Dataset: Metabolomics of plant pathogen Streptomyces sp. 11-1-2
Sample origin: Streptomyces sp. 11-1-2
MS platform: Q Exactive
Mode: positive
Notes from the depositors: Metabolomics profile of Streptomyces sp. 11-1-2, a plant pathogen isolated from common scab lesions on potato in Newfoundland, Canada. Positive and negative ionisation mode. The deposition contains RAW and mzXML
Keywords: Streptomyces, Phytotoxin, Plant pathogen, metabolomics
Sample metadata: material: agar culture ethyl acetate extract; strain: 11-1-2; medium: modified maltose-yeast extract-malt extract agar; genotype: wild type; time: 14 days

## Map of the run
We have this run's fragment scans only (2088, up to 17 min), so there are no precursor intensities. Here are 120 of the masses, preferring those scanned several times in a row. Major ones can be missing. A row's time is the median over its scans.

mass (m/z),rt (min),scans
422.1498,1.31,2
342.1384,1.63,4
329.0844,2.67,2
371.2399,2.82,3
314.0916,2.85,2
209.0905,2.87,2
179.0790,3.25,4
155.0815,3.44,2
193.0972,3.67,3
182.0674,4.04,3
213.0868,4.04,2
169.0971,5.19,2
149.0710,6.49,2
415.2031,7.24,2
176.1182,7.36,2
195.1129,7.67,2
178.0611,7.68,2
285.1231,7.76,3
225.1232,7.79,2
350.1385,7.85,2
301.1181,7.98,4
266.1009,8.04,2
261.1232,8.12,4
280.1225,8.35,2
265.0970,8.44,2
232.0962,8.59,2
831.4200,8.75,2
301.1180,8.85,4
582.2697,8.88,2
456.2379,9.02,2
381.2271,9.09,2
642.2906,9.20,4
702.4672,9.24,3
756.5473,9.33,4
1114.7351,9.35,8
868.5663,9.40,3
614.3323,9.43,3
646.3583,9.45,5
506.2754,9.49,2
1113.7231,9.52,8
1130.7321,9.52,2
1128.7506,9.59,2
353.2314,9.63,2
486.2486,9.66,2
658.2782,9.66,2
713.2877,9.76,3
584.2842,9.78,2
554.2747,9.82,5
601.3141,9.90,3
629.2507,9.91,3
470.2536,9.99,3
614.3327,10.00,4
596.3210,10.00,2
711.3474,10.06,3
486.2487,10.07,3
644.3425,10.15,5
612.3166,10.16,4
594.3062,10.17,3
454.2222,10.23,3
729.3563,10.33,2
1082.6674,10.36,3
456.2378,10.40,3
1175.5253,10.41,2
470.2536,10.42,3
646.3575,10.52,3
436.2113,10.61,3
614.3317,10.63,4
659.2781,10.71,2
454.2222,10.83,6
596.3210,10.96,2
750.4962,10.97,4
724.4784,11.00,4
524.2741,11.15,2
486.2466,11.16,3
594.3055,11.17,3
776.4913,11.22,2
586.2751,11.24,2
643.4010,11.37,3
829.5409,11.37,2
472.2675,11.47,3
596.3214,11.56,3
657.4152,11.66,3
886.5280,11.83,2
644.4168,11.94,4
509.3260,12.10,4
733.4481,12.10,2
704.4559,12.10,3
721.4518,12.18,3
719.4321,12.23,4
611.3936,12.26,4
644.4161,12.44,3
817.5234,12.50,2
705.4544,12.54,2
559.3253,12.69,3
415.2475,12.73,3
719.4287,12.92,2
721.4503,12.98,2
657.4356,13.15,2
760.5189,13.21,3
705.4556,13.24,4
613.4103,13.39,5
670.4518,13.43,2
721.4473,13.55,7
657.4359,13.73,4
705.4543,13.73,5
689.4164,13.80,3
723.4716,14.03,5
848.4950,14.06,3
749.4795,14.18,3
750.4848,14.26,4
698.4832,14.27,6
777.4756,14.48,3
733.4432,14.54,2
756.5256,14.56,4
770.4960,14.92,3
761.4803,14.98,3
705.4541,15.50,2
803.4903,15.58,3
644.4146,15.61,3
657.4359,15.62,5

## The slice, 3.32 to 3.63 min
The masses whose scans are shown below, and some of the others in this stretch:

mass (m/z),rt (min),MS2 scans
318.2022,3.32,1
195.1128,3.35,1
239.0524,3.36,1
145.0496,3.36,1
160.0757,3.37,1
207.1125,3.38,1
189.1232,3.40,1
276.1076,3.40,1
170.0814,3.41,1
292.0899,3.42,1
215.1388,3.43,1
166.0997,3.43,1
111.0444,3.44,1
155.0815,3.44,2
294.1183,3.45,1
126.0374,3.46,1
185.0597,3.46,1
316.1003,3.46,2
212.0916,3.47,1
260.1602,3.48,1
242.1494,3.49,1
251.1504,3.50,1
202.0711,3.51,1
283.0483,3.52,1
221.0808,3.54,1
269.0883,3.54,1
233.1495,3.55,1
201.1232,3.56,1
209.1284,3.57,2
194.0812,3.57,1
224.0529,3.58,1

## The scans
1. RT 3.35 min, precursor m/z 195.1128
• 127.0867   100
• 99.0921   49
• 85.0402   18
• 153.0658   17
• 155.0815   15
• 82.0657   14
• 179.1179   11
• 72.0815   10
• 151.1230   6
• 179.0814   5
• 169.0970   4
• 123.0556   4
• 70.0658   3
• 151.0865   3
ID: Tentative composition C10H15N2O2+. Confidence 0.65.
Peak formulas, by exact mass: 72.0815 = C4H10N+ (C6H5NO2 lost); 82.0657 = C5H8N+ (C5H7NO2 lost); 85.0402 = C3H5N2O+ (C7H10O lost); 99.0921 = C5H11N2+ (C5H4O2 lost); 127.0867 = C6H11N2O+ (C4H4O lost); 151.1230 = C9H15N2+ (CO2 lost); 153.0658 = C7H9N2O2+ (C3H6 lost); 155.0815 = C7H11N2O2+ (C3H4 lost); 169.0970 = C8H13N2O2+ (C2H2 lost); 179.0814 = C9H11N2O2+ (CH4 lost)

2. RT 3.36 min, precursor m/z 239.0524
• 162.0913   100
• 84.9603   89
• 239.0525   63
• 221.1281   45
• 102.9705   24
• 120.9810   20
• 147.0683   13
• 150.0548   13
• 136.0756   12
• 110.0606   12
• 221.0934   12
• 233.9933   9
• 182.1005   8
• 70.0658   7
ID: No confident formula. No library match.

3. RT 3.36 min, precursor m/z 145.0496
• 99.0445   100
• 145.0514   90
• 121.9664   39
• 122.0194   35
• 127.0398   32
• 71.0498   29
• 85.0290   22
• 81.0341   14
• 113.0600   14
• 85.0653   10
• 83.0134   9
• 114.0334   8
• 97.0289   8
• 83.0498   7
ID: Losses from the precursor: H2O to 127.0398, CH2O2 to 99.0445, C2H4O2 to 85.0290, C2H2O3 to 71.0498. By mass alone: 127.0398 C6H7O3+, 113.0600 C6H9O2+, 99.0445 C5H7O2+, 97.0289 C5H5O2+, 85.0653 C5H9O+, 85.0290 C4H5O2+, 83.0498 C5H7O+, 83.0134 C4H3O2+, 81.0341 C5H5O+, 71.0498 C4H7O+. No confident formula. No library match.

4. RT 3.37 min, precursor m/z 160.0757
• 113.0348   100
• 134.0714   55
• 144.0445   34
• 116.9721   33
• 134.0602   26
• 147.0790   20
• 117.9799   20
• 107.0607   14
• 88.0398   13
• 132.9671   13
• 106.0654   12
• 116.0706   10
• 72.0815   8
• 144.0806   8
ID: By mass alone: 144.0806 C10H10N+, 106.0654 C7H8N+. No confident formula. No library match.

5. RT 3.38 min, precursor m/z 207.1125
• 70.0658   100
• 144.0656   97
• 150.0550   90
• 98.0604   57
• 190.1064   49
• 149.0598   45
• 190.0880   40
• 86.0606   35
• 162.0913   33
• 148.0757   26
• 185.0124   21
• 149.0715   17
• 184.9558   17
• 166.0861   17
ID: Tentative composition C11H15N2O2+. Confidence 0.65.
Peak formulas, by exact mass: 70.0658 = C4H8N+ (C7H7NO2 lost); 86.0606 = C4H8NO+ (C7H7NO lost); 98.0604 = C5H8NO+ (C6H7NO lost); 148.0757 = C9H10NO+ (C2H5NO lost); 149.0598 = C9H9O2+ (C2H6N2 lost); 149.0715 = C8H9N2O+ (C3H6O lost); 150.0550 = C8H8NO2+ (C3H7N lost); 162.0913 = C10H12NO+ (CH3NO lost); 166.0861 = C9H12NO2+ (C2H3N lost)

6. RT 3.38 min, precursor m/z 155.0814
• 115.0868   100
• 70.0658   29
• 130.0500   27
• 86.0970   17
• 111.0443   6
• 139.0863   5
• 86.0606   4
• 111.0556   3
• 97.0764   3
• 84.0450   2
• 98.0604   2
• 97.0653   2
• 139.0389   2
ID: The ion is C7H11N2O2+. Confidence 0.99.
Peak formulas, by exact mass: 70.0658 = C4H8N+ (C3H3NO2 lost); 86.0606 = C4H8NO+ (C3H3NO lost); 111.0443 = C6H7O2+ (CH4N2 lost)

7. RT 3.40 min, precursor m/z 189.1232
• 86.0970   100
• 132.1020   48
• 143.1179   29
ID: Likely formula C8H16N2O3 ([M+H]+, ion C8H17N2O3+). Confidence 0.98. Class: Carboxylic acids and derivatives.
Peak formulas, by exact mass: 86.0970 = C5H12N+ (C3H5NO3 lost); 132.1020 = C6H14NO2+ (C2H3NO lost); 143.1179 = C7H15N2O+ (CH2O2 lost)
Candidates for C8H16N2O3 [M+H]+, with the chance of each: Gly-Ile, CCC(C)C(NC(=O)CN)C(=O)O, p=0.16; Gly-Leu, CC(C)CC(NC(=O)CN)C(=O)O, p=0.12; none of these, p=0.72

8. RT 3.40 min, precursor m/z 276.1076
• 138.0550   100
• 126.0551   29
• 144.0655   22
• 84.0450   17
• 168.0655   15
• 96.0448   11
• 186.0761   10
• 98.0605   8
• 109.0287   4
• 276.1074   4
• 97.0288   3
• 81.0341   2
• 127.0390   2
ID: The ion is C11H18NO7+. Confidence 1.00. Class: Organooxygen compounds.
Peak formulas, by exact mass: 84.0450 = C4H6NO+ (C7H12O6 lost); 96.0448 = C5H6NO+ (C6H12O6 lost); 98.0605 = C5H8NO+ (C6H10O6 lost); 126.0551 = C6H8NO2+ (C5H10O5 lost); 138.0550 = C7H8NO2+ (C4H10O5 lost); 144.0655 = C6H10NO3+ (C5H8O4 lost); 168.0655 = C8H10NO3+ (C3H8O4 lost); 186.0761 = C8H12NO4+ (C3H6O3 lost); 276.1074 = C11H18NO7+ precursor

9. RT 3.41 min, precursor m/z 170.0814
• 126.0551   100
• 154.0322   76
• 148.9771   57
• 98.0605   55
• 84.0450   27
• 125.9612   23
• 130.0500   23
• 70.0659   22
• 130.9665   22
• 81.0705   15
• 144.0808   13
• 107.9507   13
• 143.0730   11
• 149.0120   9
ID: Tentative composition C8H12NO3+. Confidence 0.59.
Peak formulas, by exact mass: 70.0659 = C4H8N+ (C4H4O3 lost); 81.0705 = C6H9+ (C2H3NO3 lost); 84.0450 = C4H6NO+ (C4H6O2 lost); 98.0605 = C5H8NO+ (C3H4O2 lost); 126.0551 = C6H8NO2+ (C2H4O lost); 130.0500 = C5H8NO3+ (C3H4 lost)

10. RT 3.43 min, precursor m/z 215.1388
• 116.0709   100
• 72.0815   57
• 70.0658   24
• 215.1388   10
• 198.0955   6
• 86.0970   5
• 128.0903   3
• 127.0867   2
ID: [M+H]+ of C10H18N2O3; probably Valylproline, CC(C)C(N)C(=O)N1CCCC1C(=O)O or a near isomer. Confidence 0.76. Class: Carboxylic acids and derivatives.
Peak formulas, by exact mass: 70.0658 = C4H8N+ (C6H11NO3 lost); 72.0815 = C4H10N+ (C6H9NO3 lost); 86.0970 = C5H12N+ (C5H7NO3 lost); 116.0709 = C5H10NO2+ (C5H9NO lost); 215.1388 = C10H19N2O3+ precursor

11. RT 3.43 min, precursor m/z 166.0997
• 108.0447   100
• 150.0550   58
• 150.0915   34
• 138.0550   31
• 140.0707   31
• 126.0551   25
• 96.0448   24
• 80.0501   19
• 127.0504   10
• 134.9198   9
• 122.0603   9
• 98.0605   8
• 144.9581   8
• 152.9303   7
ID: By mass alone: 122.0603 C7H8NO+, 108.0447 C6H6NO+, 98.0605 C5H8NO+, 96.0448 C5H6NO+, 80.0501 C5H6N+. No confident formula. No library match.

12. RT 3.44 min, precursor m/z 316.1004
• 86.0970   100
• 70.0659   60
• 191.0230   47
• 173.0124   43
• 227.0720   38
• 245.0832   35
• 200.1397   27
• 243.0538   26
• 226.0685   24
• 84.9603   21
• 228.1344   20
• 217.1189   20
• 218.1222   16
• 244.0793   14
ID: The ion is C11H19NNaO8+. This scan alone may not settle the call.

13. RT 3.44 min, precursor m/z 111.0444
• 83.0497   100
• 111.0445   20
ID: Likely formula C6H6O2 ([M+H]+, ion C6H7O2+). Confidence 0.85.
Peak formulas, by exact mass: 83.0497 = C5H7O+ (CO lost); 111.0445 = C6H7O2+ precursor
Candidates for C6H6O2 [M+H]+, with the chance of each: 5-Methylfurfural, Cc1ccc(C=O)o1, p=0.12; 2-Furanacetaldehyde, O=CCc1ccco1, p=0.06; Hydroquinone, Oc1ccc(O)cc1, p=0.05; Resorcinol, Oc1cccc(O)c1, p=0.03; 4-methylfuran-2-carbaldehyde, Cc1coc(C=O)c1, p=0.03; none of these, p=0.71

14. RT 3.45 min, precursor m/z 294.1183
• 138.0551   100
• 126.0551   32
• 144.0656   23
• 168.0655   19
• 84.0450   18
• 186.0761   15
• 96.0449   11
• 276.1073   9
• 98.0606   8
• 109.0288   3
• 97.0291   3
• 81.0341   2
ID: Level 2: N-Acetylmuramic Acid | C11H19NO8 | [M+H]+ | CC(OC1C(O)C(CO)OC(O)C1N=C(C)O)C(=O)O. Belongs to Organic oxygen compounds > Organooxygen compounds.
Peak formulas, by exact mass: 81.0341 = C5H5O+; 84.0450 = C4H6NO+; 96.0449 = C5H6NO+ (C6H14O7 lost); 97.0291 = C5H5O2+ (C6H15NO6 lost); 98.0606 = C5H8NO+ (C6H12O7 lost); 109.0288 = C6H5O2+; 126.0551 = C6H8NO2+ (C5H12O6 lost); 138.0551 = C7H8NO2+; 144.0656 = C6H10NO3+ (C5H10O5 lost); 168.0655 = C8H10NO3+; 186.0761 = C8H12NO4+ (C3H8O4 lost)

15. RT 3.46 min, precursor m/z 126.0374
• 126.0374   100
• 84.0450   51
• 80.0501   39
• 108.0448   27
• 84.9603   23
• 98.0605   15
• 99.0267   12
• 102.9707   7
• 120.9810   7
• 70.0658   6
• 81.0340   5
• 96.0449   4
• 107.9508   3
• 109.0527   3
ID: Losses from the precursor: HCN to 99.0267. By mass alone: 80.0501 C5H6N+. No confident formula. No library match.

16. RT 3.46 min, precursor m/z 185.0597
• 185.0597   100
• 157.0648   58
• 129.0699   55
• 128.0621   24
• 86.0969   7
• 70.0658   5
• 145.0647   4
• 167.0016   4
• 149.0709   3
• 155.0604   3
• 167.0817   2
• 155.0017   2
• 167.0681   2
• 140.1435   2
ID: Losses from the precursor: CO to 157.0648. By mass alone: 145.0647 C10H9O+, 129.0699 C10H9+, 70.0658 C4H8N+. No confident formula. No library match.

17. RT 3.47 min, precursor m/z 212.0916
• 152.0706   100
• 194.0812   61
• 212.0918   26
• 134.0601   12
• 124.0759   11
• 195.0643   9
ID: Likely formula C10H13NO4 ([M+H]+, ion C10H14NO4+). Confidence 0.96.
Peak formulas, by exact mass: 124.0759 = C7H10NO+ (C3H4O3 lost); 134.0601 = C8H8NO+ (C2H6O3 lost); 152.0706 = C8H10NO2+ (C2H4O2 lost); 194.0812 = C10H12NO3+ (H2O lost); 212.0918 = C10H14NO4+ precursor
Candidates for C10H13NO4 [M+H]+, with the chance of each: CC(=O)OCc1c(CO)cnc(C)c1O, p=0.08; CC(=O)OCc1cnc(C)c(O)c1CO (in silico), p=0.03; none of these, p=0.89

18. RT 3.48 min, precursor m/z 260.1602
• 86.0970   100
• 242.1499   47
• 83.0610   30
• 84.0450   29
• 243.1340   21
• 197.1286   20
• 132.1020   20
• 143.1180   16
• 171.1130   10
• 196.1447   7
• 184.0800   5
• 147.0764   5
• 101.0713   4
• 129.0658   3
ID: Likely formula C11H21N3O4 ([M+H]+, ion C11H22N3O4+). Confidence 0.99. Class: Carboxylic acids and derivatives.
Peak formulas, by exact mass: 83.0610 = C4H7N2+ (C7H15NO4 lost); 84.0450 = C4H6NO+ (C7H16N2O3 lost); 86.0970 = C5H12N+ (C6H10N2O4 lost); 101.0713 = C4H9N2O+ (C7H13NO3 lost); 132.1020 = C6H14NO2+ (C5H8N2O2 lost); 143.1180 = C7H15N2O+ (C4H7NO3 lost); 147.0764 = C5H11N2O3+ (C6H11NO lost); 171.1130 = C8H15N2O2+ (C3H7NO2 lost); 196.1447 = C10H18N3O+ (CH2O2 + H2O lost); 197.1286 = C10H17N2O2+ (CH5NO2 lost); 242.1499 = C11H20N3O3+ (H2O lost); 243.1340 = C11H19N2O4+ (NH3 lost)
Candidates for C11H21N3O4 [M+H]+, with the chance of each: Gln-Ile, CCC(C)C(NC(=O)C(N)CCC(N)=O)C(=O)O, p=0.13; Gln-Leu, CC(C)CC(NC(=O)C(N)CCC(N)=O)C(=O)O, p=0.04; none of these, p=0.83

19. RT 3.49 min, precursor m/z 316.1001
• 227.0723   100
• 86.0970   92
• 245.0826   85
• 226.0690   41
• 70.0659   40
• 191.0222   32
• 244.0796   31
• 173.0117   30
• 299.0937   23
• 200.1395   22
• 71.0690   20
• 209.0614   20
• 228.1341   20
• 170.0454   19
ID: Comes out with scan 14, and the two masses fit one molecule, C11H19NO8, as [M+H]+ there and [M+Na]+ here. So this ion is probably C11H19NNaO8+.

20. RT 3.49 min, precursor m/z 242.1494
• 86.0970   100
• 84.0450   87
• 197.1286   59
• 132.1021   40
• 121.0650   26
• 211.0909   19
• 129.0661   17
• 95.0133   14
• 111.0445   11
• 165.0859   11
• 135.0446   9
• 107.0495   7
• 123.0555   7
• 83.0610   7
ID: Appears at about the same time as scan 18, and the two masses fit one molecule, C11H21N3O4, as [M+H]+ there and [M+H-H2O]+ here. The ion is then C11H20N3O3+.
Peak formulas, by exact mass: 83.0610 = C4H7N2+ (C7H13NO3 lost); 84.0450 = C4H6NO+ (C7H14N2O2 lost); 86.0970 = C5H12N+ (C6H8N2O3 lost); 95.0133 = C5H3O2+ (C6H17N3O lost); 107.0495 = C7H7O+ (C4H13N3O2 lost); 111.0445 = C6H7O2+ (C5H13N3O lost); 121.0650 = C8H9O+ (C3H11N3O2 lost); 123.0555 = C6H7N2O+ (C5H13NO2 lost); 129.0661 = C5H9N2O2+ (C6H11NO lost); 132.1021 = C6H14NO2+ (C5H6N2O lost); 135.0446 = C8H7O2+; 197.1286 = C10H17N2O2+ (CH3NO lost)

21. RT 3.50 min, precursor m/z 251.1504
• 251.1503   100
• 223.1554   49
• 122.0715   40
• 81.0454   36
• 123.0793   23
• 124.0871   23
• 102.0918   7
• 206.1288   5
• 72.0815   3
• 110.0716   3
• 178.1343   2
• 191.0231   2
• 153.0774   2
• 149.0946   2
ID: Likely formula C12H18N4O2 ([M+H]+, ion C12H19N4O2+). Confidence 0.74.
Peak formulas, by exact mass: 72.0815 = C4H10N+ (C8H9N3O2 lost); 81.0454 = C4H5N2+ (C8H14N2O2 lost); 102.0918 = C5H12NO+ (C7H7N3O lost); 110.0716 = C5H8N3+ (C7H11NO2 lost); 122.0715 = C6H8N3+ (C6H11NO2 lost); 123.0793 = C6H9N3+•; 124.0871 = C6H10N3+ (C6H9NO2 lost); 153.0774 = C6H9N4O+ (C6H10O lost); 178.1343 = C10H16N3+ (C2H3NO2 lost); 206.1288 = C11H16N3O+ (CH3NO lost); 223.1554 = C11H19N4O+ (CO lost); 251.1503 = C12H19N4O2+ precursor
Candidates for C12H18N4O2 [M+H]+, with the chance of each: CC(=CCCO)N(C=O)Cc1cnc(C)nc1N, p=0.19; CCC(=O)C(C)N(C=O)Cc1cnc(C)nc1N (in silico), p=0.09; none of these, p=0.72

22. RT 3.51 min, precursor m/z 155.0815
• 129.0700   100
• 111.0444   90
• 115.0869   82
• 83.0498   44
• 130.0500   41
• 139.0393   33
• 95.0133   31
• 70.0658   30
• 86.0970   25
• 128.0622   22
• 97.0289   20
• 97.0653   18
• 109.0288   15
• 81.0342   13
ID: Tentative composition C7H11N2O2+. Confidence 0.86.
Peak formulas, by exact mass: 70.0658 = C4H8N+ (C3H3NO2 lost); 81.0342 = C5H5O+ (C2H6N2O lost); 83.0498 = C5H7O+ (C2H4N2O lost); 95.0133 = C5H3O2+ (C2H8N2 lost); 97.0289 = C5H5O2+ (C2H6N2 lost); 97.0653 = C6H9O+ (CH2N2O lost); 109.0288 = C6H5O2+ (CH6N2 lost); 111.0444 = C6H7O2+ (CH4N2 lost)

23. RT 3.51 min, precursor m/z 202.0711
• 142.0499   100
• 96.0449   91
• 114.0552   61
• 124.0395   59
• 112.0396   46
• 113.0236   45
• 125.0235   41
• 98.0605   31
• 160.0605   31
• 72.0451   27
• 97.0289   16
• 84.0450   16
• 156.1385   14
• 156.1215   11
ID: The ion is C8H12NO5+. Confidence 1.00.
Peak formulas, by exact mass: 72.0451 = C3H6NO+ (C5H6O4 lost); 84.0450 = C4H6NO+ (C4H6O4 lost); 96.0449 = C5H6NO+ (C3H6O4 lost); 97.0289 = C5H5O2+ (C3H7NO3 lost); 98.0605 = C5H8NO+ (C3H4O4 lost); 112.0396 = C5H6NO2+ (C3H6O3 lost); 113.0236 = C5H5O3+ (C3H7NO2 lost); 114.0552 = C5H8NO2+ (C3H4O3 lost); 124.0395 = C6H6NO2+ (C2H6O3 lost); 125.0235 = C6H5O3+ (C2H7NO2 lost); 142.0499 = C6H8NO3+ (C2H4O2 lost); 160.0605 = C6H10NO4+ (C2H2O lost)

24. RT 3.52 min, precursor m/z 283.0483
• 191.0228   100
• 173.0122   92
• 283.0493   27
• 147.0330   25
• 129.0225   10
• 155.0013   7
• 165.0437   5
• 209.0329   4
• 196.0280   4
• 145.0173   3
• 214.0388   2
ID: Likely calcium adduct ion: CaC11H15O6+. Confidence 0.84.

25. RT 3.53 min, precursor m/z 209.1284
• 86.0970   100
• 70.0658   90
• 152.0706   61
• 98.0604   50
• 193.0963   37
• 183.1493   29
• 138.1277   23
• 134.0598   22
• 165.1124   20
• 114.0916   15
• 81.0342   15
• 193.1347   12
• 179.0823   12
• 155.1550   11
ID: The ion is C11H17N2O2+. Confidence 0.96.
Peak formulas, by exact mass: 70.0658 = C4H8N+ (C7H9NO2 lost); 81.0342 = C5H5O+ (C6H12N2O lost); 86.0970 = C5H12N+ (C6H5NO2 lost); 98.0604 = C5H8NO+ (C6H9NO lost); 114.0916 = C6H12NO+ (C5H5NO lost); 134.0598 = C8H8NO+ (C3H9NO lost); 138.1277 = C9H16N+ (C2HNO2 lost); 152.0706 = C8H10NO2+ (C3H7N lost); 179.0823 = C9H11N2O2+ (C2H6 lost)

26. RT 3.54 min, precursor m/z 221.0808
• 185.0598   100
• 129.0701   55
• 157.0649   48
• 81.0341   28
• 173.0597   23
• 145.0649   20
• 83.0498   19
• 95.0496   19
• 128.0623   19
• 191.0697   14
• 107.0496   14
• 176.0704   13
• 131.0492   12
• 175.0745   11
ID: The ion is C12H13O4+. Confidence 1.00.
Peak formulas, by exact mass: 81.0341 = C5H5O+ (C7H8O3 lost); 83.0498 = C5H7O+ (C7H6O3 lost); 95.0496 = C6H7O+ (C6H6O3 lost); 107.0496 = C7H7O+ (C5H6O3 lost); 128.0623 = C10H8+•; 129.0701 = C10H9+ (C2H4O4 lost); 131.0492 = C9H7O+ (C3H6O3 lost); 145.0649 = C10H9O+ (C2H4O3 lost); 157.0649 = C11H9O+ (CH2O2 + H2O lost); 173.0597 = C11H9O2+ (CH4O2 lost); 185.0598 = C12H9O2+ (2 H2O lost); 191.0697 = C11H11O3+ (CH2O lost)

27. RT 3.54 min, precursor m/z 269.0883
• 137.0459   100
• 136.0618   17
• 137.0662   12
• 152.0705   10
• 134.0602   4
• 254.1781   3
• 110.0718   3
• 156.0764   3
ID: [M+H]+ of C10H12N4O5, probably Inosine, O=c1nc[nH]c2c1ncn2C1OC(CO)C(O)C1O. Confidence 0.76.
Peak formulas, by exact mass: 137.0459 = C5H5N4O+ (piece *n1cnc2c(=O)nc[nH]c21); 152.0705 = C8H10NO2+ (C2H3N3O3 lost)
Candidates for C10H12N4O5 [M+H]+, with the chance of each: Inosine, O=c1nc[nH]c2c1ncn2C1OC(CO)C(O)C1O, p=0.76; Allopurinol riboside, OCC1OC(n2ncc3c(O)ncnc32)C(O)C1O, p=0.12; none of these, p=0.12

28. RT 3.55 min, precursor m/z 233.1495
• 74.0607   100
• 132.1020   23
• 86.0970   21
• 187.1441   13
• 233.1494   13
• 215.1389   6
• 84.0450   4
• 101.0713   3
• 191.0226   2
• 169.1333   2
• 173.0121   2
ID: Likely formula C10H20N2O4 ([M+H]+, ion C10H21N2O4+). Confidence 0.99. Class: Carboxylic acids and derivatives.
Peak formulas, by exact mass: 74.0607 = C3H8NO+ (C7H13NO3 lost); 86.0970 = C5H12N+ (C5H9NO4 lost); 132.1020 = C6H14NO2+ (C4H7NO2 lost); 187.1441 = C9H19N2O2+ (CH2O2 lost); 215.1389 = C10H19N2O3+ (H2O lost); 233.1494 = C10H21N2O4+ precursor

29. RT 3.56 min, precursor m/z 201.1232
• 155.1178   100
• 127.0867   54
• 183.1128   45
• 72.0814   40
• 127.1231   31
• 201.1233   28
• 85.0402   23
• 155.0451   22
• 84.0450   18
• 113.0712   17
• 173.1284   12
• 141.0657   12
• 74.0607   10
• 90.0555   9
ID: [M+H]+ of C9H16N2O3; a weak lead is 3-[(1R)-1-hydroxyethyl]-6-propan-2-ylpiperazine-2,5-dione, CC(C)C1NC(=O)C(C(C)O)NC1=O or something close to it. Confidence 0.51.
Peak formulas, by exact mass: 72.0814 = C4H10N+ (C5H7NO3 lost); 74.0607 = C3H8NO+ (C6H9NO2 lost); 84.0450 = C4H6NO+ (C5H11NO2 lost); 85.0402 = C3H5N2O+ (C6H12O2 lost); 90.0555 = C3H8NO2+ (C6H9NO lost); 113.0712 = C5H9N2O+ (C4H8O2 lost); 127.0867 = C6H11N2O+ (C3H6O2 lost); 127.1231 = C7H15N2+ (C2H2O3 lost); 141.0657 = C6H9N2O2+ (C3H8O lost); 155.1178 = C8H15N2O+ (CH2O2 lost); 173.1284 = C8H17N2O2+ (CO lost); 183.1128 = C9H15N2O2+ (H2O lost); 201.1233 = C9H17N2O3+ precursor
Candidates for C9H16N2O3 [M+H]+, with the chance of each: 3-[(1R)-1-hydroxyethyl]-6-propan-2-ylpiperazine-2,5-dione, CC(C)C1NC(=O)C(C(C)O)NC1=O, p=0.41; none of these, p=0.59

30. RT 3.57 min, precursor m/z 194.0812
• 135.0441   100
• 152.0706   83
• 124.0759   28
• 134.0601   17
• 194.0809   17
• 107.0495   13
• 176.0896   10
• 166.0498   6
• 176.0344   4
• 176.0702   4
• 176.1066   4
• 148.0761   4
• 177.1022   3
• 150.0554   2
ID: The ion is C10H12NO3+. Confidence 1.00.
Peak formulas, by exact mass: 107.0495 = C7H7O+ (C3H5NO2 lost); 124.0759 = C7H10NO+ (C3H2O2 lost); 134.0601 = C8H8NO+ (C2H4O2 lost); 135.0441 = C8H7O2+ (C2H5NO lost); 152.0706 = C8H10NO2+ (C2H2O lost); 166.0498 = C8H8NO3+ (C2H4 lost); 176.0702 = C10H10NO2+ (H2O lost); 194.0809 = C10H12NO3+ precursor

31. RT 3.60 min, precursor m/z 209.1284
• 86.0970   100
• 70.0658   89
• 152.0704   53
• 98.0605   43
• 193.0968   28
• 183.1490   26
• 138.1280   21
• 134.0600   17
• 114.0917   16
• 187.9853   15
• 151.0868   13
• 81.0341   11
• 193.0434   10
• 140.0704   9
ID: Tentative composition C11H17N2O2+. Confidence 0.85.
Peak formulas, by exact mass: 70.0658 = C4H8N+ (C7H9NO2 lost); 81.0341 = C5H5O+ (C6H12N2O lost); 86.0970 = C5H12N+ (C6H5NO2 lost); 98.0605 = C5H8NO+ (C6H9NO lost); 114.0917 = C6H12NO+ (C5H5NO lost); 134.0600 = C8H8NO+ (C3H9NO lost); 138.1280 = C9H16N+ (C2HNO2 lost); 140.0704 = C7H10NO2+ (C4H7N lost); 151.0868 = C8H11N2O+ (C3H6O lost); 152.0704 = C8H10NO2+ (C3H7N lost); 193.0968 = C10H13N2O2+ (CH4 lost)

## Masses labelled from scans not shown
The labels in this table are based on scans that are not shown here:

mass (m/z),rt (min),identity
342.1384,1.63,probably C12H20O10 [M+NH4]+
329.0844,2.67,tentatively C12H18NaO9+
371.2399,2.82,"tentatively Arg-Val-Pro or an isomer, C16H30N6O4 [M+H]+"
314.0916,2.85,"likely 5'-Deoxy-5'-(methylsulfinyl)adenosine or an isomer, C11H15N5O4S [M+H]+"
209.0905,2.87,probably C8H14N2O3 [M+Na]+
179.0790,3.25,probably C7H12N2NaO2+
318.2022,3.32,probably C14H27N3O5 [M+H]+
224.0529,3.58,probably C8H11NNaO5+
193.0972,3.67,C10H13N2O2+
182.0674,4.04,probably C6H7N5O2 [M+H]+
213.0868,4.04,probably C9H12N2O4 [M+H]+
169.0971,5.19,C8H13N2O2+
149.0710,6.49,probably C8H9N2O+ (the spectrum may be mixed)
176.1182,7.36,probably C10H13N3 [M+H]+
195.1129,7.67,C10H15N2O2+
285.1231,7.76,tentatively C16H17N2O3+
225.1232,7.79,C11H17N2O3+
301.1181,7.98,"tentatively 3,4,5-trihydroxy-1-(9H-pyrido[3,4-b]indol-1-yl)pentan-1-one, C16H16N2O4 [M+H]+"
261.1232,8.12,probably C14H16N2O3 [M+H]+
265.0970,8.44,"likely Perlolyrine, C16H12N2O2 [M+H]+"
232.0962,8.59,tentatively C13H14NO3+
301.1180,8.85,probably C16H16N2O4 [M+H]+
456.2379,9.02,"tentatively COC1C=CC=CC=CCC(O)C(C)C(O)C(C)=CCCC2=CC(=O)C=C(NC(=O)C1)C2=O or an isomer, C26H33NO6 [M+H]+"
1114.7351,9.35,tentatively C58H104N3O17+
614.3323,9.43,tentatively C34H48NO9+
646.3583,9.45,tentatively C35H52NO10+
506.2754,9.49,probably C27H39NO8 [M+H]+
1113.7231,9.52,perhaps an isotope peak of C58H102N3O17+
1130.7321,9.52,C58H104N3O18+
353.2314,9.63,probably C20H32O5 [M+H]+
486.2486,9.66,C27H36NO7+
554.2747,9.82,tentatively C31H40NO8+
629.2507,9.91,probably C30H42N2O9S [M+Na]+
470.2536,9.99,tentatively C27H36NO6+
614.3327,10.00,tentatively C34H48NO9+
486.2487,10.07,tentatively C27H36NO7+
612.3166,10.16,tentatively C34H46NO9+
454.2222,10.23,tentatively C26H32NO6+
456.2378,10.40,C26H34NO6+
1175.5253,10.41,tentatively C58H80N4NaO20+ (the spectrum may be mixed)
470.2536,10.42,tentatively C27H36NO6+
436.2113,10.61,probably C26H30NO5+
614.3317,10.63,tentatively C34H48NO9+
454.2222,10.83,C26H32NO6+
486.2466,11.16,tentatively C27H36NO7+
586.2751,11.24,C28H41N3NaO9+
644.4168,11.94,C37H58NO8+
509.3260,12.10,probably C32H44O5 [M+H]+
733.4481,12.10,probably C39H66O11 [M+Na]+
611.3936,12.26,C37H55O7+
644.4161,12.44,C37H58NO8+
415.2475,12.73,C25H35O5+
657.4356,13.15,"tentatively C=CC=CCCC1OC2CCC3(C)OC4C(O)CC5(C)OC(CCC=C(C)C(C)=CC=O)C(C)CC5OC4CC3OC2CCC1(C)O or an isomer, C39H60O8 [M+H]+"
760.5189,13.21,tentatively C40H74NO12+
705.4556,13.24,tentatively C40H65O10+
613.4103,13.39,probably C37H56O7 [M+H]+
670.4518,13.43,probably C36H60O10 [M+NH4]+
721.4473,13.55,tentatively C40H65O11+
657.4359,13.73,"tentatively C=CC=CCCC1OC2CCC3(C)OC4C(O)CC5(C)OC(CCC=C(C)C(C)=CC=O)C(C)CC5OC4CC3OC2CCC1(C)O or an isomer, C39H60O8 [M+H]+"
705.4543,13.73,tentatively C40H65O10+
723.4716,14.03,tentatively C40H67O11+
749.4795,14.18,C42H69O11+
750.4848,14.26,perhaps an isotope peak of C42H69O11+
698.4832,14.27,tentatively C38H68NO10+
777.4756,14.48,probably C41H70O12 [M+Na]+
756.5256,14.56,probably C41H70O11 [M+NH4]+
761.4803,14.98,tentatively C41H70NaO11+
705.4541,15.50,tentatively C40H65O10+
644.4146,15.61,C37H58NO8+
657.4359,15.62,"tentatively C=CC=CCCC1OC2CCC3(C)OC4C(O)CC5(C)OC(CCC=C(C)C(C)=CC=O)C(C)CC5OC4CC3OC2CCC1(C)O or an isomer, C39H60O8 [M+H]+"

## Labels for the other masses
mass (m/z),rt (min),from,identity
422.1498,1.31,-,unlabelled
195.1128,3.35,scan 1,tentatively C10H15N2O2+
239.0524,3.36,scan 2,unlabelled
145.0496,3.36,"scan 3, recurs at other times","unlabelled (perhaps background, or a peak's tail)"
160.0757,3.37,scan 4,unlabelled
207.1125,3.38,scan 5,tentatively C11H15N2O2+
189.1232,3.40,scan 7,probably C8H16N2O3 [M+H]+
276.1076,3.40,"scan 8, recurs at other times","C11H18NO7+ (perhaps background, or a peak's tail)"
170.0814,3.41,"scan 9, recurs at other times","tentatively C8H12NO3+ (perhaps background, or a peak's tail)"
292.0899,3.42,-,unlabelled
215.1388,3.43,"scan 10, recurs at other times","likely Valylproline or an isomer, C10H18N2O3 [M+H]+ (perhaps background, or a peak's tail)"
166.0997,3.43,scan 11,unlabelled
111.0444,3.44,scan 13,probably C6H6O2 [M+H]+
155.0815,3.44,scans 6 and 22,C7H11N2O2+
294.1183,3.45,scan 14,"putatively N-Acetylmuramic Acid, C11H19NO8 [M+H]+"
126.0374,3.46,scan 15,unlabelled
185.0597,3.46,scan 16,unlabelled
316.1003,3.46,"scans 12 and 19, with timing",probably [M+Na]+ of the molecule that gives 294.1183 (putatively N-Acetylmuramic Acid)
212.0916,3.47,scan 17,probably C10H13NO4 [M+H]+
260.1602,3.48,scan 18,probably C11H21N3O4 [M+H]+
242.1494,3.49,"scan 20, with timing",probably [M+H-H2O]+ of the molecule that gives 260.1602 (C11H21N3O4)
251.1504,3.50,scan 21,probably C12H18N4O2 [M+H]+
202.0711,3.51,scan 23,C8H12NO5+
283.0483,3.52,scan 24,probably a calcium adduct ion
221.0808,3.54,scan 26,C12H13O4+
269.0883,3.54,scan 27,"likely Inosine, C10H12N4O5 [M+H]+"
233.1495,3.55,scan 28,probably C10H20N2O4 [M+H]+
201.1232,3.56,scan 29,"tentatively 3-[(1R)-1-hydroxyethyl]-6-propan-2-ylpiperazine-2,5-dione or an isomer, C9H16N2O3 [M+H]+"
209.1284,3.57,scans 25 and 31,C11H17N2O2+
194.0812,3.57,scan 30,C10H12NO3+
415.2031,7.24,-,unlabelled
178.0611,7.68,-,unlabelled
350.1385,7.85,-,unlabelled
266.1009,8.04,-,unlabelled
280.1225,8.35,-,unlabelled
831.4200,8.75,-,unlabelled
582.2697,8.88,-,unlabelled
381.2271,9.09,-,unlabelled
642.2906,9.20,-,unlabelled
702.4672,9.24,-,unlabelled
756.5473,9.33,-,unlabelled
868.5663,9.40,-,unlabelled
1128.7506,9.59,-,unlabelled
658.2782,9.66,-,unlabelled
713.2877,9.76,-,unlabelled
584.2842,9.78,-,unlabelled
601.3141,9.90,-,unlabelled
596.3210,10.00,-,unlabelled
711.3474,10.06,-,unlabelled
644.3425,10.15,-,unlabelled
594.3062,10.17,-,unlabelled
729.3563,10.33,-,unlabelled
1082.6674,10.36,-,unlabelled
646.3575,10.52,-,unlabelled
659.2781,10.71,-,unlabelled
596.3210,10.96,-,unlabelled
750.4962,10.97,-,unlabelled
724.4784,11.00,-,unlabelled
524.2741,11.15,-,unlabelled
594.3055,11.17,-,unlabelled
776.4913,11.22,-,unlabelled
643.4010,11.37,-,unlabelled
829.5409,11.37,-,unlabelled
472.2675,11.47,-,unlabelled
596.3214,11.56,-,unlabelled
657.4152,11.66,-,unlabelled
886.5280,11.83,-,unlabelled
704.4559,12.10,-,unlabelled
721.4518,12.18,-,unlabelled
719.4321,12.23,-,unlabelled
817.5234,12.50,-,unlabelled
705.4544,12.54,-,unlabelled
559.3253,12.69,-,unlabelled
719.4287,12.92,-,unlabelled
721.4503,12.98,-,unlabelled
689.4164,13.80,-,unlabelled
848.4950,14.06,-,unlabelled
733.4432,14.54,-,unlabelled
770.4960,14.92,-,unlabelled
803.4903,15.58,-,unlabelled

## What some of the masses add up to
- At 3.45 min, 2 masses probably come from one molecule, putatively N-Acetylmuramic Acid (C11H19NO8): 294.1183 [M+H]+ and 316.1003 [M+Na]+.
- At 3.48 min, 2 masses probably come from one molecule, C11H21N3O4: 260.1602 [M+H]+ and 242.1494 [M+H-H2O]+.